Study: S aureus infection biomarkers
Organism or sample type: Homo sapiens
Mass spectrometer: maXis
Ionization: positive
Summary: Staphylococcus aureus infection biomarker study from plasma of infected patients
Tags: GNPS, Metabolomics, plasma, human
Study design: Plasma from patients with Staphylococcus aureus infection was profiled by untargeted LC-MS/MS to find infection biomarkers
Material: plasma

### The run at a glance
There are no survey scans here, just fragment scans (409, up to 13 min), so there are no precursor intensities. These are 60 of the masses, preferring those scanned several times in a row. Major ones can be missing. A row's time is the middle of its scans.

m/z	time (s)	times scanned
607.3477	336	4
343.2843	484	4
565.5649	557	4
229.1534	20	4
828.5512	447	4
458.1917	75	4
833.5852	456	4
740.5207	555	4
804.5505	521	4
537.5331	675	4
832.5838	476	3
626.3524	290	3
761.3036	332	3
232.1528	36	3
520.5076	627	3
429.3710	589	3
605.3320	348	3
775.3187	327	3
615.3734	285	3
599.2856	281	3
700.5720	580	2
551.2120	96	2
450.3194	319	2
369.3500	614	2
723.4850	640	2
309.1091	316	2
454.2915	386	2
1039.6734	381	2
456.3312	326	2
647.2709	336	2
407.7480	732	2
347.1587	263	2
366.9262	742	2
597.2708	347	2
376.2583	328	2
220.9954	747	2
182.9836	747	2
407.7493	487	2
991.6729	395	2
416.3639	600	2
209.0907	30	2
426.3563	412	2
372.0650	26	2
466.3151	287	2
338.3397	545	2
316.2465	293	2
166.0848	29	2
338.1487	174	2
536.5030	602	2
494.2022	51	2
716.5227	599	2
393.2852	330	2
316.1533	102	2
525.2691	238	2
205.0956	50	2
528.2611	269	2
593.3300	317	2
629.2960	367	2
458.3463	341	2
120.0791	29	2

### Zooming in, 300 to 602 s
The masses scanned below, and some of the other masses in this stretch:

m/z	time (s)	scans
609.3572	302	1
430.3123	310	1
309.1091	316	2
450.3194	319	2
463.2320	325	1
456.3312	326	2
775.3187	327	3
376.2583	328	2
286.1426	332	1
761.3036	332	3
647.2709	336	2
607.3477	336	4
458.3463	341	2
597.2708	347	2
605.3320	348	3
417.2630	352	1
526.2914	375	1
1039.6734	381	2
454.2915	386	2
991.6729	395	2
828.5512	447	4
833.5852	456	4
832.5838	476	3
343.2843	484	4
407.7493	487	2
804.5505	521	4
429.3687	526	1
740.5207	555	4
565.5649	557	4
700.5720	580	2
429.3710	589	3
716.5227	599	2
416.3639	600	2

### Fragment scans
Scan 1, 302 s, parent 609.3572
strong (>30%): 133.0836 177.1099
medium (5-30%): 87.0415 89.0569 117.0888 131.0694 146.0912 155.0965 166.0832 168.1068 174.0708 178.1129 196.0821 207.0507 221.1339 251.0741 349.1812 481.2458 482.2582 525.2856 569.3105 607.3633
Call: Ion formula probably C33H53O10+. This scan alone may not settle the call. Some main peaks are unassigned, so the spectrum may be mixed.

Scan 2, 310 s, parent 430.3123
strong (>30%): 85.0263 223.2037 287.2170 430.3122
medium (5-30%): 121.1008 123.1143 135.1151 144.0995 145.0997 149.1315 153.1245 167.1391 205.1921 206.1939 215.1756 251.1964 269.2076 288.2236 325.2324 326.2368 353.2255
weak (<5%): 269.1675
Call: Level 3: CAR 16:1;O2 | C23H43NO6 | [M+H]+.
Peak formulas, by exact mass:
  121.1008 C9H13+
  135.1151 C10H15+
  145.0997 C11H13+
  149.1315 C11H17+
  205.1921 C15H25+
  223.2037 C15H27O+
  269.2076 C16H29O3+
  325.2324 C19H33O4+
  430.3122 C23H44NO6+ (precursor)

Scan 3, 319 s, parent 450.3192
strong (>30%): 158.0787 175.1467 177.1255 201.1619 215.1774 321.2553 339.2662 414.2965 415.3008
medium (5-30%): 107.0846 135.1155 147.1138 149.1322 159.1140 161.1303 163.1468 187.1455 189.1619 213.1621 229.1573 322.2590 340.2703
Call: [M+H]+ of Glycoursodeoxycholic acid (C26H43NO5); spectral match. C12CC(O)CCC1(C)C1CCC3(C)C(C(C)CCC(=O)NCC(=O)O)CCC3C1C(O)C2 The isomer glycodeoxycholic acid (CC(CCC(=O)NCC(=O)O)C1CCC2C3CCC4CC(O)CCC4(C)C3CC(O)C12C) fits about as well. Compound class: Steroids and steroid derivatives.
Peak formulas, by exact mass:
  107.0846 C8H11+
  135.1155 C10H15+
  149.1322 C11H17+
  161.1303 C12H17+
  175.1467 C13H19+
  177.1255 C12H17O+
  187.1455 C14H19+
  189.1619 C14H21+
  201.1619 C15H21+
  213.1621 C16H21+
  215.1774 C16H23+
  229.1573 C16H21O+
  321.2553 C24H33+
  339.2662 C24H35O+
  414.2965 C26H40NO3+ (2 H2O lost)

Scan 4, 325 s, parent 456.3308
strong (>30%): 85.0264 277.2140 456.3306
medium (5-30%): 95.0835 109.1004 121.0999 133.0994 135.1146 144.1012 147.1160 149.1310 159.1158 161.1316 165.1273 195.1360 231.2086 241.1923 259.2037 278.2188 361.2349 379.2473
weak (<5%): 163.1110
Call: [M+H]+ of CAR 18:2;O2, C25H45NO6 (rule-based lipid annotation).
Peak formulas, by exact mass:
  109.1004 C8H13+
  121.0999 C9H13+
  133.0994 C10H13+
  135.1146 C10H15+
  144.1012 C7H14NO2+
  147.1160 C11H15+
  149.1310 C11H17+
  159.1158 C12H15+
  161.1316 C12H17+
  163.1110 C11H15O+
  165.1273 C11H17O+
  195.1360 C12H19O2+
  231.2086 C17H27+
  241.1923 C18H25+
  277.2140 C18H29O2+
  361.2349 C22H33O4+
  379.2473 C22H35O5+
  456.3306 C25H46NO6+ (precursor)

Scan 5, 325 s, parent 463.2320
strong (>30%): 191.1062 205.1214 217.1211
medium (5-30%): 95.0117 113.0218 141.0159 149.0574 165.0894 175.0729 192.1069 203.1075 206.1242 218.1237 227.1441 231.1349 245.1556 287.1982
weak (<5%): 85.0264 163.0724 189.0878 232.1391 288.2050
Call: The ion is C25H35O8+. Confidence 0.98.
Peak formulas, by exact mass:
  95.0117 C5H3O2+
  113.0218 C5H5O3+
  149.0574 C9H9O2+
  165.0894 C10H13O2+
  175.0729 C11H11O2+
  191.1062 C12H15O2+
  205.1214 C13H17O2+
  217.1211 C14H17O2+
  231.1349 C15H19O2+
  287.1982 C19H27O2+

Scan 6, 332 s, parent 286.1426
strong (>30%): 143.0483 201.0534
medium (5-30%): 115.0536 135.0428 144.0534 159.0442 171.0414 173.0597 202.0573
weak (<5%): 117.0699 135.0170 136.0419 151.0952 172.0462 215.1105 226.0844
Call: Putatively Piperine (C17H19NO3, [M+H]+): O=C(C=CC=Cc1ccc2c(c1)OCO2)N1CCCCC1.
Peak formulas, by exact mass:
  115.0536 C9H7+
  135.0428 C8H7O2+
  143.0483 C10H7O+
  171.0414 C11H7O2+
  201.0534 C12H9O3+ (piece *C(=O)C=CC=Cc1ccc2c(c1)OCO2)

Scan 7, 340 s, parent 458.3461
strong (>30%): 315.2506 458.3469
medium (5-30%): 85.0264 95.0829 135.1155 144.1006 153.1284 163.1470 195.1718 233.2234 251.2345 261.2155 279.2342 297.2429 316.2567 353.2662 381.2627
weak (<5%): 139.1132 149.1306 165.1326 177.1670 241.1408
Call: Level 3: CAR 18:1;O2 | C25H47NO6 | [M+H]+.
Peak formulas, by exact mass:
  135.1155 C10H15+
  144.1006 C7H14NO2+
  149.1306 C11H17+
  163.1470 C12H19+
  195.1718 C13H23O+
  233.2234 C17H29+
  241.1408 C13H21O4+
  251.2345 C17H31O+
  315.2506 C18H35O4+
  353.2662 C21H37O4+
  381.2627 C22H37O5+
  458.3469 C25H48NO6+ (precursor)

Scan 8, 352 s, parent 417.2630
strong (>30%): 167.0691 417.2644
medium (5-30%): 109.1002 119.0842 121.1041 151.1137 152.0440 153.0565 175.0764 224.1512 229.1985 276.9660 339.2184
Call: Small ions: 119.0842 C9H11+, 109.1002 C8H13+. No formula scored well. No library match.

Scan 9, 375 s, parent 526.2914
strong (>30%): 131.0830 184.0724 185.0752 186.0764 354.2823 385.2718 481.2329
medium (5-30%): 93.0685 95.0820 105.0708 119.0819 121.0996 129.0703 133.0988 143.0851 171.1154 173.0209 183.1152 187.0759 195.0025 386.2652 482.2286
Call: The ion is C27H45NO7P+. Confidence 1.00. Likely class: Glycerophospholipids.
Peak formulas, by exact mass:
  93.0685 C7H9+
  121.0996 C9H13+
  143.0851 C11H11+
  171.1154 C13H15+
  183.1152 C14H15+
  184.0724 C5H15NO4P+
  195.0025 C5H8O6P+
  385.2718 C25H37O3+
  481.2329 C25H38O7P+ (C2H7N lost)
  482.2286 C24H37NO7P+ (C3H8 lost)

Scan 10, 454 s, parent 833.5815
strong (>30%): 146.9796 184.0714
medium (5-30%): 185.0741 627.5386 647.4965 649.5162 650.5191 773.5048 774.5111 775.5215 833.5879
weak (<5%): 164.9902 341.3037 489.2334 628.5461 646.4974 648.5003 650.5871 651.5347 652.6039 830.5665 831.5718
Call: Tentatively the lipid PC 40:7 (C48H82NO8P, [M+H]+). The selected precursor is its M+1 isotope peak. Confidence 0.68.

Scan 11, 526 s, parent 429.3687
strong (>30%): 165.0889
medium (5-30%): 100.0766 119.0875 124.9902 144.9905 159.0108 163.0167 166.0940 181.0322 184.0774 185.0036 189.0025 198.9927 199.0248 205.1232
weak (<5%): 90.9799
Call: Ion formula probably C29H49O2+. This scan alone may not settle the call. Confidence 0.82.
Peak formulas, by exact mass:
  165.0889 C10H13O2+

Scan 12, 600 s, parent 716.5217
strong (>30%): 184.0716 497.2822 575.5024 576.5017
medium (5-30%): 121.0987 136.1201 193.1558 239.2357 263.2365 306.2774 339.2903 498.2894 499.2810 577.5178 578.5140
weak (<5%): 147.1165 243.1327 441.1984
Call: Ion formula probably C39H75NO8P+. This scan alone may not settle the call. Confidence 0.90.
Peak formulas, by exact mass:
  147.1165 C11H15+
  184.0716 C5H15NO4P+
  193.1558 C13H21O+
  239.2357 C16H31O+
  243.1327 C9H24O5P+
  263.2365 C18H31O+
  306.2774 C20H36NO+
  575.5024 C37H67O4+
  577.5178 C37H69O4+

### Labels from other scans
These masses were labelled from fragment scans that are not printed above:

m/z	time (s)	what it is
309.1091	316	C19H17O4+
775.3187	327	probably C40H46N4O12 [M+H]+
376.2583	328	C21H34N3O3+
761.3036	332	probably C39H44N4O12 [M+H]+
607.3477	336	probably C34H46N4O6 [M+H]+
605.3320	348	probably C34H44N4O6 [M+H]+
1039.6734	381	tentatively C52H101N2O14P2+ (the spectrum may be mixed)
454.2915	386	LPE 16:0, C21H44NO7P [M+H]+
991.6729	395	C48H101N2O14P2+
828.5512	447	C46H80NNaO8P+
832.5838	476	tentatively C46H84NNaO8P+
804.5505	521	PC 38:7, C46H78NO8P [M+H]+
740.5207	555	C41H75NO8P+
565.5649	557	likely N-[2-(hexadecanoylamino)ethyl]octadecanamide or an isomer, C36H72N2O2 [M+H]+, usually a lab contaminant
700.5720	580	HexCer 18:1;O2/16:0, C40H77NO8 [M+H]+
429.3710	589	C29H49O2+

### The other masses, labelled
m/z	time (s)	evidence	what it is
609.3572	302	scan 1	tentatively C33H53O10+ (the spectrum may be mixed)
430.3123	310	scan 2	CAR 16:1;O2, C23H43NO6 [M+H]+
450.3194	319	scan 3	putatively Glycoursodeoxycholic acid or an isomer, C26H43NO5 [M+H]+
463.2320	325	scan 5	C25H35O8+
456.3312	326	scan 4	CAR 18:2;O2, C25H45NO6 [M+H]+
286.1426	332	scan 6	putatively Piperine, C17H19NO3 [M+H]+
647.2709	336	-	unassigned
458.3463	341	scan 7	CAR 18:1;O2, C25H47NO6 [M+H]+
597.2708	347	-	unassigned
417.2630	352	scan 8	unassigned
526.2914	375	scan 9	C27H45NO7P+
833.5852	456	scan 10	perhaps an isotope peak of C48H83NO8P+
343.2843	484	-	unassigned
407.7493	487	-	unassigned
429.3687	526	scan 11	tentatively C29H49O2+
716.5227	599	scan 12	tentatively C39H75NO8P+
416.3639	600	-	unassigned